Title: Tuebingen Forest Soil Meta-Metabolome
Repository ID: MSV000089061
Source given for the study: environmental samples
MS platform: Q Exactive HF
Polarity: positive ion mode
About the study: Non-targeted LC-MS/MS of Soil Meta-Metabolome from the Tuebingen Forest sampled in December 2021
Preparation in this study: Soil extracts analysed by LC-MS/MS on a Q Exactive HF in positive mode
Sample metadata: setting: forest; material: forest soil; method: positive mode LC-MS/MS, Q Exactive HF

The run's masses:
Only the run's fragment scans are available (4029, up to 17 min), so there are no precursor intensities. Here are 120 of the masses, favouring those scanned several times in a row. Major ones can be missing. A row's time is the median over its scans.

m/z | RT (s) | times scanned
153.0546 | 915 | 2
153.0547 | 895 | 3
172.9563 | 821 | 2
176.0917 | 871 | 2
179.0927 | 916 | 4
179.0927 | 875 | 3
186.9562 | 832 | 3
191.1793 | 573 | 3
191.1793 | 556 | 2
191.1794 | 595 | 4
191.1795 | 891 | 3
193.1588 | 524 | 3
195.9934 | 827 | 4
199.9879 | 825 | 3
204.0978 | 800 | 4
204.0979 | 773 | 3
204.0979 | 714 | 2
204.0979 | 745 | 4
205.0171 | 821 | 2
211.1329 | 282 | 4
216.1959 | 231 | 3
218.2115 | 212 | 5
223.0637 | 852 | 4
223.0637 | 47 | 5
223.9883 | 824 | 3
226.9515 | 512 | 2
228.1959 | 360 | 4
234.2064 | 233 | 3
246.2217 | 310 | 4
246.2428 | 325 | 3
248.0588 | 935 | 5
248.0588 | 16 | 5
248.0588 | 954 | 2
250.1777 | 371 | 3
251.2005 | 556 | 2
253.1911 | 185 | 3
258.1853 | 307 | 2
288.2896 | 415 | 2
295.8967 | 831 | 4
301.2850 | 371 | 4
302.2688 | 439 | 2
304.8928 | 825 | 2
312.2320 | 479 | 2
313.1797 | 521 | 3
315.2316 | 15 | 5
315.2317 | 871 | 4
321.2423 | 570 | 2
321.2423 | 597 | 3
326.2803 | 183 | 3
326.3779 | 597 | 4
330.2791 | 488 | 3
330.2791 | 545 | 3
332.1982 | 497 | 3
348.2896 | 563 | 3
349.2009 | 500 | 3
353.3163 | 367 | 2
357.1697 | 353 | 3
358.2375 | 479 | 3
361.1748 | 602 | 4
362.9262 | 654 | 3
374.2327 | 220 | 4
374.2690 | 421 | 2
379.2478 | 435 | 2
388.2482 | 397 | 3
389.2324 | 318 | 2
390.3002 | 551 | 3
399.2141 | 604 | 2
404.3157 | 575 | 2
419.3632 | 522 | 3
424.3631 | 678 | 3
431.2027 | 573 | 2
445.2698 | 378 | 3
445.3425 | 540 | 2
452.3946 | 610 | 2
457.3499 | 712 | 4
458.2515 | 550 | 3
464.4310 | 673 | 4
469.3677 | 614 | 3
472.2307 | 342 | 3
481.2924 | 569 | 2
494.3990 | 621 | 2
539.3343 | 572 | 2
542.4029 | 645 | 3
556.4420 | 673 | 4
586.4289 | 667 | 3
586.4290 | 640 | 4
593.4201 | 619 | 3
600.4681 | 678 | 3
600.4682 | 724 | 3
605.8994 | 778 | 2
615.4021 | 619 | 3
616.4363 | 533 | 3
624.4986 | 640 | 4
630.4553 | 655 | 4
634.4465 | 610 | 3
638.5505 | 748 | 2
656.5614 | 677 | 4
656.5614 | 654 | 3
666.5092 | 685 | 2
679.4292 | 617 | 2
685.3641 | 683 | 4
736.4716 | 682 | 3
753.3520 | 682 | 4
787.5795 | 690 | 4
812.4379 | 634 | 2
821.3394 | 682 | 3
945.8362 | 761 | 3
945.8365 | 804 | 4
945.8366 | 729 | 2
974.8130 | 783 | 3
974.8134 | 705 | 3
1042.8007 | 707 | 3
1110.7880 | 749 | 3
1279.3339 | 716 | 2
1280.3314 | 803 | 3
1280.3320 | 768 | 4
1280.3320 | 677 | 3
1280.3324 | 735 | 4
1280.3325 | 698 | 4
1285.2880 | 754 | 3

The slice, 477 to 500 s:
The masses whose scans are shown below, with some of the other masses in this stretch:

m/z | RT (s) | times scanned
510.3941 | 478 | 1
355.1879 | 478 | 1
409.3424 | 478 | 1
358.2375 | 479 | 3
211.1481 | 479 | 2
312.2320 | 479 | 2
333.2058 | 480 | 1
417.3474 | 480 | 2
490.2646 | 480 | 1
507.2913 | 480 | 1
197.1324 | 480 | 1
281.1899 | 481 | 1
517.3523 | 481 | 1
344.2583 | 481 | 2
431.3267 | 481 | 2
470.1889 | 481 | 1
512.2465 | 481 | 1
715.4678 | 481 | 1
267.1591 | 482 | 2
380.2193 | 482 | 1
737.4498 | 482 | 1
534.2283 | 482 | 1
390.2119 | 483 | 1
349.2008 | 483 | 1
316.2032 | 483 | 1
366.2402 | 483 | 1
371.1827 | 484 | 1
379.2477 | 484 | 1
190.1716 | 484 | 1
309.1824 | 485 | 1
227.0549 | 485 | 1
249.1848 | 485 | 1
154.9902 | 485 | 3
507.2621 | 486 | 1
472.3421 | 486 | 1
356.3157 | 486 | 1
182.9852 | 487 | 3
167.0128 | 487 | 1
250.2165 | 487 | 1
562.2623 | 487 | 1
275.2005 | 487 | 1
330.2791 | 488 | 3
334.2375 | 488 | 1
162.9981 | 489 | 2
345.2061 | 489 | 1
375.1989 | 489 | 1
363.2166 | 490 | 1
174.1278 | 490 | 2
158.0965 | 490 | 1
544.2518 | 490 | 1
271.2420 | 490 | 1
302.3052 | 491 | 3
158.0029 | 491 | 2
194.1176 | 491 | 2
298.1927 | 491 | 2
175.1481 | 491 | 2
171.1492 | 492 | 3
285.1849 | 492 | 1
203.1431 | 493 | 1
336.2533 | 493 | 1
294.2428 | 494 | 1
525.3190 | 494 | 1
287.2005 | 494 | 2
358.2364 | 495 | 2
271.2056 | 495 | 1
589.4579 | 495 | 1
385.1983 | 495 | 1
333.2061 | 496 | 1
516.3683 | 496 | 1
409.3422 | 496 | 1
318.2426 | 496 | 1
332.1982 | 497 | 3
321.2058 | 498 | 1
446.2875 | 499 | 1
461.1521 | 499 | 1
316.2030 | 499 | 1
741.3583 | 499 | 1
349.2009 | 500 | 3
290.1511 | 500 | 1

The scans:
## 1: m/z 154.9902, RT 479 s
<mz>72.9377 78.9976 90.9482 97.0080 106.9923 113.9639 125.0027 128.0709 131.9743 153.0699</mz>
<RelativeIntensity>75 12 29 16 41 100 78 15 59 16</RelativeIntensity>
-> Likely iron adduct ion: FeC4H7N2O+. Estimated probability 0.90.

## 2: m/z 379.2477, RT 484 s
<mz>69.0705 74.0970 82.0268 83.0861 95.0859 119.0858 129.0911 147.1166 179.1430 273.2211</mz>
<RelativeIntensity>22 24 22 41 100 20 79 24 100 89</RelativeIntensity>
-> Ion C22H35O5+, likely [M+H]+ of C22H34O5; structure open. Estimated probability 0.83.
Fragment ions:
- 273.2211 C19H29O+ (C3H6O4 lost)
- 179.1430 C12H19O+
- 147.1166 C11H15+
- 129.0911 C7H13O2+
- 119.0858 C9H11+
- 95.0859 C7H11+
- 83.0861 C6H11+
- 69.0705 C5H9+

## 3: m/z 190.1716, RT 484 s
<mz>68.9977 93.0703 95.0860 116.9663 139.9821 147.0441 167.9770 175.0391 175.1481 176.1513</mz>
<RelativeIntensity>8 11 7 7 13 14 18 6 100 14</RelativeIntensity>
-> Unassigned.

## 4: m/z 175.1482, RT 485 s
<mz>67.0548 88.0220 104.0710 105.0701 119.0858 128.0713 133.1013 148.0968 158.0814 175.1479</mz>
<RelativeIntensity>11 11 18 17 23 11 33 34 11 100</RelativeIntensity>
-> The ion is C13H19+.

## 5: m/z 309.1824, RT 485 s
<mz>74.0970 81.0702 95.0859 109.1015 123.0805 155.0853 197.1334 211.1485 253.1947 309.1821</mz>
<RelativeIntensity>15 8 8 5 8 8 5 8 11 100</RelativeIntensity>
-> The ion is C19H26NaO2+. Another ion of the same compound would help confirm this. Estimated probability 0.97.
Fragment ions:
- 309.1821 C19H26NaO2+ (precursor)
- 211.1485 C16H19+ (C3H7NaO2 lost)
- 197.1334 C15H17+ (C4H9NaO2 lost)
- 155.0853 C12H11+ (C7H15NaO2 lost)
- 123.0805 C8H11O+ (C11H15NaO lost)
- 109.1015 C8H13+
- 95.0859 C7H11+
- 81.0702 C6H9+

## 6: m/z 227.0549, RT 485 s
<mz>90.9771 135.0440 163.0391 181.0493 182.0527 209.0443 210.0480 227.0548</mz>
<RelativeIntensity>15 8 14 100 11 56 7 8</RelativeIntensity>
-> Ion C10H11O6+, likely [M+H]+ of C10H10O6; structure open. Estimated probability 0.95.
Fragment ions:
- 227.0548 C10H11O6+ (precursor)
- 209.0443 C10H9O5+ (H2O lost)
- 181.0493 C9H9O4+ (CH2O2 lost)
- 163.0391 C9H7O3+ (CH2O2 + H2O lost)
- 135.0440 C8H7O2+ (C2H4O4 lost)

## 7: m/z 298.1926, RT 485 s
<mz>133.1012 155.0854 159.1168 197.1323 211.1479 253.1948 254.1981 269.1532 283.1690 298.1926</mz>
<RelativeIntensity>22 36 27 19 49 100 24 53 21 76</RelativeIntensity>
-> By mass alone: 159.1168 C12H15+, 155.0854 C12H11+.

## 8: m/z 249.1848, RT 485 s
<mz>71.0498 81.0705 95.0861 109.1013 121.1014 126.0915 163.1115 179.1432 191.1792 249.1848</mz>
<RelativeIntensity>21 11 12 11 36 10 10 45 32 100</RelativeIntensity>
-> Ion C16H25O2+, likely [M+H]+ of C16H24O2; structure open. Estimated probability 0.88.
Fragment ions:
- 249.1848 C16H25O2+ (precursor)
- 191.1792 C14H23+ (C2H2O2 lost)
- 179.1432 C12H19O+ (C4H6O lost)
- 163.1115 C11H15O+ (C5H10O lost)
- 109.1013 C8H13+ (C8H12O2 lost)
- 95.0861 C7H11+ (C9H14O2 lost)
- 81.0705 C6H9+ (C10H16O2 lost)
- 71.0498 C4H7O+ (C12H18O lost)

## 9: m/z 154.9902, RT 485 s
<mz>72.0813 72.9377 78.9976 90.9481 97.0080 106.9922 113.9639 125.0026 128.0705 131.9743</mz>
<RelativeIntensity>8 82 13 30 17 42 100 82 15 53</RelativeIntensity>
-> Likely iron adduct ion: FeC4H7N2O+. Estimated probability 0.90.

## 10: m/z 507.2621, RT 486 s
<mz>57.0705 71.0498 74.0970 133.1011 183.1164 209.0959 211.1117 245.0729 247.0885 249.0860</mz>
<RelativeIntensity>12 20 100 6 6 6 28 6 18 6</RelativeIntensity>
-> By mass alone: 74.0970 C4H12N+, 71.0498 C4H7O+.

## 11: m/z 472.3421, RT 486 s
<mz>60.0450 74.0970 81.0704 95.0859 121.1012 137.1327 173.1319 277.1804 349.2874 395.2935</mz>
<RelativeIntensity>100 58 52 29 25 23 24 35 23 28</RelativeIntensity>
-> Ion formula probably C29H46NO4+. Estimated probability 0.83.
Fragment ions:
- 277.1804 C17H25O3+ (C12H21NO lost)
- 173.1319 C13H17+
- 137.1327 C10H17+
- 95.0859 C7H11+
- 81.0704 C6H9+
- 74.0970 C4H12N+
- 60.0450 C2H6NO+

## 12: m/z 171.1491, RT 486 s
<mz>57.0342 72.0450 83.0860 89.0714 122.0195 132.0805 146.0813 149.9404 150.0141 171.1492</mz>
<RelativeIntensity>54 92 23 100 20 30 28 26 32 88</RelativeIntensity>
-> Ion C9H19N2O+, likely [M+H]+ of C9H18N2O; structure open. Estimated probability 0.96.
Fragment ions:
- 171.1492 C9H19N2O+ (precursor)
- 89.0714 C3H9N2O+ (C6H10 lost)
- 83.0860 C6H11+ (C3H8N2O lost)
- 72.0450 C3H6NO+ (C6H13N lost)
- 57.0342 C3H5O+ (C6H14N2 lost)

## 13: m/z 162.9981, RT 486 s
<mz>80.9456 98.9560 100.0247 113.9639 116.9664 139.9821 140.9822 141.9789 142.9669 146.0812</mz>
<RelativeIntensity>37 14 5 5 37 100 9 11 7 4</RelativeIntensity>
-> Reads as inorganic or metal-containing ion. Estimated probability 0.80.

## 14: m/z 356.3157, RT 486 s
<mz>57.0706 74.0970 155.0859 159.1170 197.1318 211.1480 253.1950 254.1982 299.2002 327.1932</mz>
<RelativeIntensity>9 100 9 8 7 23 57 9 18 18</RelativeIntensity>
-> The ion is C21H42NO3+. Some main peaks are unassigned, so the spectrum may be mixed.

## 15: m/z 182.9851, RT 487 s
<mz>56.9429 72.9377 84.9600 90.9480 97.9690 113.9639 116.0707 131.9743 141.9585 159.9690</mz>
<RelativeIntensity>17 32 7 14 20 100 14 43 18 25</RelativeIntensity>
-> Reads as inorganic or metal-containing ion. Estimated probability 0.80.

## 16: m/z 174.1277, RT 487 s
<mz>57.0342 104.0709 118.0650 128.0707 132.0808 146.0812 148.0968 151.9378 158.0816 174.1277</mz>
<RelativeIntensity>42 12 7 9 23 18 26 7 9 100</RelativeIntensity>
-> Ion formula probably C12H16N+.

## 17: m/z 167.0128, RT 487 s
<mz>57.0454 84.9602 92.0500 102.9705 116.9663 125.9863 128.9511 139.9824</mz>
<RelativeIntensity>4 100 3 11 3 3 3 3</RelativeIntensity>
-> Reads as inorganic or metal-containing ion. Estimated probability 0.80.

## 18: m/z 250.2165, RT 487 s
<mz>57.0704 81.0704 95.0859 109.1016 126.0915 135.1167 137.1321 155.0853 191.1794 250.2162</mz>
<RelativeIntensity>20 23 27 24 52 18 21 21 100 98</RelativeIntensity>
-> Ion C16H28NO+, likely [M+H]+ of C16H27NO; structure open. Estimated probability 0.79.
Fragment ions:
- 250.2162 C16H28NO+ (precursor)
- 191.1794 C14H23+ (C2H5NO lost)
- 137.1321 C10H17+ (C6H11NO lost)
- 135.1167 C10H15+ (C6H13NO lost)
- 126.0915 C7H12NO+ (C9H16 lost)
- 109.1016 C8H13+ (C8H15NO lost)
- 95.0859 C7H11+ (C9H17NO lost)
- 81.0704 C6H9+ (C10H19NO lost)
- 57.0704 C4H9+ (C12H19NO lost)

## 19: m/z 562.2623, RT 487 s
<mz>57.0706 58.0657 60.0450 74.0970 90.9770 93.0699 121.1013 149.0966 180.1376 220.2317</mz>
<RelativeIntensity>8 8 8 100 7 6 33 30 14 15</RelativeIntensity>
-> By mass alone: 149.0966 C10H13O+, 93.0699 C7H9+, 74.0970 C4H12N+.

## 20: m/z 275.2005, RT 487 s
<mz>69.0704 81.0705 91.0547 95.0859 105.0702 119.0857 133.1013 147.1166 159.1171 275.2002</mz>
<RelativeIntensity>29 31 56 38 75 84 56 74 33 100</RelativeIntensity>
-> The ion is C18H27O2+. Estimated probability 1.00.
Fragment ions:
- 275.2002 C18H27O2+ (precursor)
- 159.1171 C12H15+ (C6H12O2 lost)
- 147.1166 C11H15+ (C7H12O2 lost)
- 119.0857 C9H11+ (C9H16O2 lost)
- 105.0702 C8H9+ (C10H18O2 lost)
- 95.0859 C7H11+ (C11H16O2 lost)
- 91.0547 C7H7+ (C11H20O2 lost)
- 81.0705 C6H9+ (C12H18O2 lost)
- 69.0704 C5H9+

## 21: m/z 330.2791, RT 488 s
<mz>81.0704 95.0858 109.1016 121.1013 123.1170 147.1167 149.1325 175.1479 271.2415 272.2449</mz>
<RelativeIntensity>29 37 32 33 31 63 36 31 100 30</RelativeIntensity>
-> The ion is C22H36NO+. Estimated probability 0.97. Class: Prenol lipids.
Fragment ions:
- 175.1479 C13H19+ (C9H17NO lost)
- 149.1325 C11H17+ (C11H19NO lost)
- 147.1167 C11H15+ (C11H21NO lost)
- 123.1170 C9H15+
- 109.1016 C8H13+
- 95.0858 C7H11+
- 81.0704 C6H9+

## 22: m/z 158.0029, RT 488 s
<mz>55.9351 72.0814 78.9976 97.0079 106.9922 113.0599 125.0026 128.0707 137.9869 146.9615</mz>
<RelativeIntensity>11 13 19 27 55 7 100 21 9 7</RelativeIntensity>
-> No annotation.

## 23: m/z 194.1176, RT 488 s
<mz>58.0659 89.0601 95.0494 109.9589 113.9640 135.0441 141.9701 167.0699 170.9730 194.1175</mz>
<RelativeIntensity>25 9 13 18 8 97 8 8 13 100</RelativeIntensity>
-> Ion C11H16NO2+, likely [M+H]+ of C11H15NO2; structure open. Estimated probability 0.84.
Fragment ions:
- 194.1175 C11H16NO2+ (precursor)
- 135.0441 C8H7O2+ (C3H9N lost)
- 95.0494 C6H7O+ (C5H9NO lost)
- 58.0659 C3H8N+ (C8H8O2 lost)

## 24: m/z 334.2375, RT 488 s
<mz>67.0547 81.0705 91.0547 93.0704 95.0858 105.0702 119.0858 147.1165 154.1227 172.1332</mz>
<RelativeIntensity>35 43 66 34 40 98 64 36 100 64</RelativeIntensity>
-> The ion is C20H32NO3+. Estimated probability 1.00.
Fragment ions:
- 172.1332 C9H18NO2+ (C11H14O lost)
- 154.1227 C9H16NO+ (C11H16O2 lost)
- 147.1165 C11H15+ (C9H17NO3 lost)
- 119.0858 C9H11+
- 105.0702 C8H9+
- 95.0858 C7H11+
- 93.0704 C7H9+
- 91.0547 C7H7+
- 81.0705 C6H9+
- 67.0547 C5H7+

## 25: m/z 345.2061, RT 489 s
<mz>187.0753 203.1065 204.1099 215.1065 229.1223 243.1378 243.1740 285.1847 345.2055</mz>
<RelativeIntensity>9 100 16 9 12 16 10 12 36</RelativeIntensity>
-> Ion C21H29O4+, likely [M+H]+ of C21H28O4; structure open. Estimated probability 0.97. Class: Prenol lipids.
Fragment ions:
- 345.2055 C21H29O4+ (precursor)
- 285.1847 C19H25O2+ (C2H4O2 lost)
- 243.1740 C17H23O+ (C4H6O3 lost)
- 243.1378 C16H19O2+ (C5H10O2 lost)
- 229.1223 C15H17O2+ (C6H12O2 lost)
- 215.1065 C14H15O2+ (C7H14O2 lost)
- 203.1065 C13H15O2+ (C8H14O2 lost)
- 187.0753 C12H11O2+ (C9H18O2 lost)
Chance of each structure for C21H28O4 [M+H]+:
- COC(=O)C1(C)CCCC2(C)c3cc(O)c(C(C)C)cc3C(=O)CC12 (0.13)
- COC(=O)C1(C)CCCC2(C)c3cc(OC)c(C(C)=O)cc3CCC12 (0.10)
- COC(=O)C1(C)CCCC2(C)c3ccc(C(C)C)cc3OC(=O)CC12 (0.05)
- other (0.72)

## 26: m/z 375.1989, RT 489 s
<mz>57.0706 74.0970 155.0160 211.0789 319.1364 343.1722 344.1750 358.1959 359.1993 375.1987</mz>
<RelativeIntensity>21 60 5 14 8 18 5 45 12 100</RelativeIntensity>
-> Mass differences fit C4H8 to 319.1364. By mass alone: 74.0970 C4H12N+.

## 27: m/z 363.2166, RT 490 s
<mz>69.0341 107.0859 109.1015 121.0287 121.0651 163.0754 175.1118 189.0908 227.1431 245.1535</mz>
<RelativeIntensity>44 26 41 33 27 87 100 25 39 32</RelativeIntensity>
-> Ion C21H31O5+, likely [M+H]+ of C21H30O5; structure open. Estimated probability 0.98.
Fragment ions:
- 245.1535 C16H21O2+ (C5H10O3 lost)
- 227.1431 C16H19O+ (C5H12O4 lost)
- 189.0908 C12H13O2+ (C9H18O3 lost)
- 175.1118 C12H15O+ (C9H16O4 lost)
- 163.0754 C10H11O2+
- 121.0651 C8H9O+
- 121.0287 C7H5O2+
- 109.1015 C8H13+
- 107.0859 C8H11+
- 69.0341 C4H5O+

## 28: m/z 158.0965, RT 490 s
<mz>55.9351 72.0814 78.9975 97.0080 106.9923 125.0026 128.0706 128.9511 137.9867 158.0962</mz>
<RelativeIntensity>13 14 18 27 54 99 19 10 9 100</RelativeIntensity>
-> Not annotated.

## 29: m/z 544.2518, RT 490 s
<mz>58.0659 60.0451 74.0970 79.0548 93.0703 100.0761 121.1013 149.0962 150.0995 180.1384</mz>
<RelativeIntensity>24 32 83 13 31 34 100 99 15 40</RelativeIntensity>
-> Candidate ion formulas, none certain: C22H43NO12P+ 0.42; C27H39NNaO9+ 0.11. By mass alone: 149.0962 C10H13O+, 100.0761 C5H10NO+, 93.0703 C7H9+, 79.0548 C6H7+, 74.0970 C4H12N+.

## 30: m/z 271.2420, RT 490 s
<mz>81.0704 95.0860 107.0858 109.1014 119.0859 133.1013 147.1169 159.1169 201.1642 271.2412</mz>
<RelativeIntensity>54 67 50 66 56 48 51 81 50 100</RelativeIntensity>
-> By mass alone: 159.1169 C12H15+, 147.1169 C11H15+, 119.0859 C9H11+, 109.1014 C8H13+, 107.0858 C8H11+, 95.0860 C7H11+, 81.0704 C6H9+.

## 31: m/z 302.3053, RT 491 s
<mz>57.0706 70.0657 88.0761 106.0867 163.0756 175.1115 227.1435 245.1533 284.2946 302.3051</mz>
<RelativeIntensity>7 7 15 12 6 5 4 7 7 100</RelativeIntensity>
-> The ion is C18H40NO2+. Estimated probability 1.00.
Fragment ions:
- 302.3051 C18H40NO2+ (precursor)
- 284.2946 C18H38NO+ (H2O lost)
- 57.0706 C4H9+

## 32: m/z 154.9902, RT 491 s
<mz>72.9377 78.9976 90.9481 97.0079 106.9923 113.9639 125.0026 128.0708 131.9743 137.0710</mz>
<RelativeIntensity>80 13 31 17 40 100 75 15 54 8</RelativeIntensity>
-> Likely iron adduct ion: FeC4H7N2O+. Estimated probability 0.90.

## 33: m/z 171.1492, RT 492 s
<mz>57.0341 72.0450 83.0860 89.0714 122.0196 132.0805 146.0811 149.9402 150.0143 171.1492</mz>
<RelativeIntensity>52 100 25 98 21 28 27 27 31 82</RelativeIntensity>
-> Ion C9H19N2O+, likely [M+H]+ of C9H18N2O; structure open. Estimated probability 0.96.
Fragment ions:
- 171.1492 C9H19N2O+ (precursor)
- 89.0714 C3H9N2O+ (C6H10 lost)
- 83.0860 C6H11+ (C3H8N2O lost)
- 72.0450 C3H6NO+ (C6H13N lost)
- 57.0341 C3H5O+ (C6H14N2 lost)

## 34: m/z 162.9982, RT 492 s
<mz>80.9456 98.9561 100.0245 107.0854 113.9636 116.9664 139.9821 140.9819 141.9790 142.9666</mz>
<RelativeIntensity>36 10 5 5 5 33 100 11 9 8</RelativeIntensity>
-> Reads as inorganic or metal-containing ion. Estimated probability 0.80.

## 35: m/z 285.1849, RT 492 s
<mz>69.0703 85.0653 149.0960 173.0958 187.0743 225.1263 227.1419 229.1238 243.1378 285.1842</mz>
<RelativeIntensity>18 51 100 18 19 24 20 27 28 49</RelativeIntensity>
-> The ion is C19H25O2+. Estimated probability 1.00.
Fragment ions:
- 285.1842 C19H25O2+ (precursor)
- 243.1378 C16H19O2+ (C3H6 lost)
- 229.1238 C15H17O2+ (C4H8 lost)
- 173.0958 C12H13O+ (C7H12O lost)
- 149.0960 C10H13O+ (C9H12O lost)
- 85.0653 C5H9O+
- 69.0703 C5H9+

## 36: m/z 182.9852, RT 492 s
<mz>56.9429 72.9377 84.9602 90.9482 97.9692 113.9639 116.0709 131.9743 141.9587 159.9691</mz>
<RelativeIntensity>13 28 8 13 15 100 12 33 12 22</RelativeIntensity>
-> Reads as inorganic or metal-containing ion. Estimated probability 0.80.

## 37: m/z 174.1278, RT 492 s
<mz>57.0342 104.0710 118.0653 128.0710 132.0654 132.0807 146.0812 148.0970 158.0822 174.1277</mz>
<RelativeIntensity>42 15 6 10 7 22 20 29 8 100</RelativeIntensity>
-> Ion formula probably C12H16N+.

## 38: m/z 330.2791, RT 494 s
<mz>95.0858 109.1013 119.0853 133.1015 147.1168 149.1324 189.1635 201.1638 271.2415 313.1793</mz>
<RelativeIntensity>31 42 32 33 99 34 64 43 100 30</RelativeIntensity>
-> The ion is C22H36NO+. Estimated probability 0.97.
Fragment ions:
- 201.1638 C15H21+ (C7H15NO lost)
- 189.1635 C14H21+ (C8H15NO lost)
- 149.1324 C11H17+ (C11H19NO lost)
- 147.1168 C11H15+ (C11H21NO lost)
- 119.0853 C9H11+
- 109.1013 C8H13+
- 95.0858 C7H11+

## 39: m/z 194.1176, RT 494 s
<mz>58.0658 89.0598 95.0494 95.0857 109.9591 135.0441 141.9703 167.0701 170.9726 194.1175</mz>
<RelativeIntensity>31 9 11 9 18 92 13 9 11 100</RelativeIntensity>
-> The ion is C11H16NO2+. Estimated probability 0.96.
Fragment ions:
- 194.1175 C11H16NO2+ (precursor)
- 135.0441 C8H7O2+ (C3H9N lost)
- 95.0857 C7H11+ (C4H5NO2 lost)
- 95.0494 C6H7O+ (C5H9NO lost)
- 58.0658 C3H8N+ (C8H8O2 lost)

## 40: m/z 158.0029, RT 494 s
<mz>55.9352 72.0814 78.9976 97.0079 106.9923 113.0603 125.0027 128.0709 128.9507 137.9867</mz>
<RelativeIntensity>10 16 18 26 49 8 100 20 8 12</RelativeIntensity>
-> No annotation.

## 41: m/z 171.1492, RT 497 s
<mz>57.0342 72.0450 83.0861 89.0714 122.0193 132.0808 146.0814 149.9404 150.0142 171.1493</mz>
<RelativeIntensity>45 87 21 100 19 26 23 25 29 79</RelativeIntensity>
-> Ion C9H19N2O+, likely [M+H]+ of C9H18N2O; structure open. Estimated probability 0.71.
Fragment ions:
- 171.1493 C9H19N2O+ (precursor)
- 89.0714 C3H9N2O+ (C6H10 lost)
- 83.0861 C6H11+ (C3H8N2O lost)
- 72.0450 C3H6NO+ (C6H13N lost)
- 57.0342 C3H5O+ (C6H14N2 lost)

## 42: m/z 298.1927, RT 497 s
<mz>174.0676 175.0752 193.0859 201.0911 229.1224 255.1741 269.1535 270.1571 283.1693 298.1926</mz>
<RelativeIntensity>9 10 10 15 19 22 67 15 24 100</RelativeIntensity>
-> Unassigned.

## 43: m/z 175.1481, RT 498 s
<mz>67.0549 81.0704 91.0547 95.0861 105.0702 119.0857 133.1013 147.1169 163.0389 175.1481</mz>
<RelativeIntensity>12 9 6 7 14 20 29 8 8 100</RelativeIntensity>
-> The ion is C13H19+. Estimated probability 1.00.
Fragment ions:
- 175.1481 C13H19+ (precursor)
- 147.1169 C11H15+ (C2H4 lost)
- 119.0857 C9H11+ (C4H8 lost)
- 105.0702 C8H9+ (C5H10 lost)
- 95.0861 C7H11+ (C6H8 lost)
- 91.0547 C7H7+ (C6H12 lost)
- 81.0704 C6H9+ (C7H10 lost)
- 67.0549 C5H7+ (C8H12 lost)

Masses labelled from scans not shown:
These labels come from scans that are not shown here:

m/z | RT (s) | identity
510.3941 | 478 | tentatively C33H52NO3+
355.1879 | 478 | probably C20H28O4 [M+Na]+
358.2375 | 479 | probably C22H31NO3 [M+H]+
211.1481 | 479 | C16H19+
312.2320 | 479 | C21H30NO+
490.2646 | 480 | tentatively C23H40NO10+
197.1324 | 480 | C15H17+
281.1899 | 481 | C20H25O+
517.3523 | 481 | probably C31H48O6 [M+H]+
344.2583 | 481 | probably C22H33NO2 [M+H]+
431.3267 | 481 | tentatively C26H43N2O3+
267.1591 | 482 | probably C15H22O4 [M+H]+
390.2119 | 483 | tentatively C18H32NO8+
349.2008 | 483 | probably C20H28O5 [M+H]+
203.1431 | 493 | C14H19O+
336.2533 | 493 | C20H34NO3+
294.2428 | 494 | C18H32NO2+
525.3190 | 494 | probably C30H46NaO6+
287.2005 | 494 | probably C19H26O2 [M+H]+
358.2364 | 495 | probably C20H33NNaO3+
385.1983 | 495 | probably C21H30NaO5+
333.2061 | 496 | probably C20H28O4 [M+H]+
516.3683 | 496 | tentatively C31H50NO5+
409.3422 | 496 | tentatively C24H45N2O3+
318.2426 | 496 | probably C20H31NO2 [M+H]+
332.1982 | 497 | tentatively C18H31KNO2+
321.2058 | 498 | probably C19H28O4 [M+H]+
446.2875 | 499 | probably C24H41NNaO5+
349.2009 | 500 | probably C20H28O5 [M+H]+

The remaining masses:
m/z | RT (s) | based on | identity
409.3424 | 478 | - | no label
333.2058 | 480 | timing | probably [M+H]+ of the molecule that gives 355.1879 (C20H28O4)
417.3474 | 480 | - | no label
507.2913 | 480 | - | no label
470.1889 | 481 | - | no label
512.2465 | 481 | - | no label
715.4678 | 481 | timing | probably [2M+H]+ of the molecule that gives 358.2375 (C22H31NO3)
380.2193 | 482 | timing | probably [M+Na]+ of the molecule that gives 358.2375 (C22H31NO3)
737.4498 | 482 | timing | probably [2M+Na]+ of the molecule that gives 358.2375 (C22H31NO3)
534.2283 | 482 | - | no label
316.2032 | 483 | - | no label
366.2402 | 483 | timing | probably [M+Na]+ of the molecule that gives 344.2583 (C22H33NO2)
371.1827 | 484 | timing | probably [M+Na]+ of the molecule that gives 349.2008 (C20H28O5)
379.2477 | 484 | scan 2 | probably C22H34O5 [M+H]+
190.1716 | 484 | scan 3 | no label
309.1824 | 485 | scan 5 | probably C19H26NaO2+
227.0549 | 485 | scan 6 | probably C10H10O6 [M+H]+
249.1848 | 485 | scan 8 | probably C16H24O2 [M+H]+
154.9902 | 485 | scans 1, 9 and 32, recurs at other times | probably an iron adduct ion (perhaps background, or a peak's tail)
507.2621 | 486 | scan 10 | no label
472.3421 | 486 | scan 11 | tentatively C29H46NO4+
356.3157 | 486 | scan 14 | probably C21H42NO3+ (the spectrum may be mixed)
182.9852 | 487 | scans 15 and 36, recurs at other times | probably an inorganic or metal-containing ion (perhaps background, or a peak's tail)
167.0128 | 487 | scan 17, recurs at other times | probably an inorganic or metal-containing ion (perhaps background, or a peak's tail)
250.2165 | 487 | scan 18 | probably C16H27NO [M+H]+
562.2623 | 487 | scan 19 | no label
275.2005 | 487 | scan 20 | C18H27O2+
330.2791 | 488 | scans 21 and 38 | C22H36NO+
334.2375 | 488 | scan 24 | C20H32NO3+
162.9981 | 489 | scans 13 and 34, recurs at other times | probably an inorganic or metal-containing ion (perhaps background, or a peak's tail)
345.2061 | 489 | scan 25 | probably C21H28O4 [M+H]+
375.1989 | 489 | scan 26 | no label
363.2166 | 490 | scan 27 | probably C21H30O5 [M+H]+
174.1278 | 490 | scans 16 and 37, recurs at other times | tentatively C12H16N+ (perhaps background, or a peak's tail)
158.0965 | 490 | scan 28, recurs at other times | no label (perhaps background, or a peak's tail)
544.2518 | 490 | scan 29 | no label
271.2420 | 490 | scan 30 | no label
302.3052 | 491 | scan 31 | C18H40NO2+
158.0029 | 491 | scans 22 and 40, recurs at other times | no label (perhaps background, or a peak's tail)
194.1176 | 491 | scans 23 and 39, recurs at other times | probably C11H15NO2 [M+H]+ (perhaps background, or a peak's tail)
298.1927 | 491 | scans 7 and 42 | no label
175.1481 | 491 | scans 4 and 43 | probably C13H19+
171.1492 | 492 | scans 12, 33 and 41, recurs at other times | probably C9H18N2O [M+H]+ (perhaps background, or a peak's tail)
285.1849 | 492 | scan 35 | C19H25O2+
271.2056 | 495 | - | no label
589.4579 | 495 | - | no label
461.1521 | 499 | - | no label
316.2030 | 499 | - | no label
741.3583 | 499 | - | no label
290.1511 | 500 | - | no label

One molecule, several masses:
- At 478 s, 2 masses probably come from one molecule, C20H28O4: 355.1879 [M+Na]+ and 333.2058 [M+H]+.
- At 479 s, 4 masses probably come from one molecule, C22H31NO3: 358.2375 [M+H]+, 380.2193 [M+Na]+, 715.4678 [2M+H]+ and 737.4498 [2M+Na]+.
- At 481 s, 2 masses probably come from one molecule, C22H33NO2: 344.2583 [M+H]+ and 366.2402 [M+Na]+.
- At 483 s, 2 masses probably come from one molecule, C20H28O5: 349.2008 [M+H]+ and 371.1827 [M+Na]+.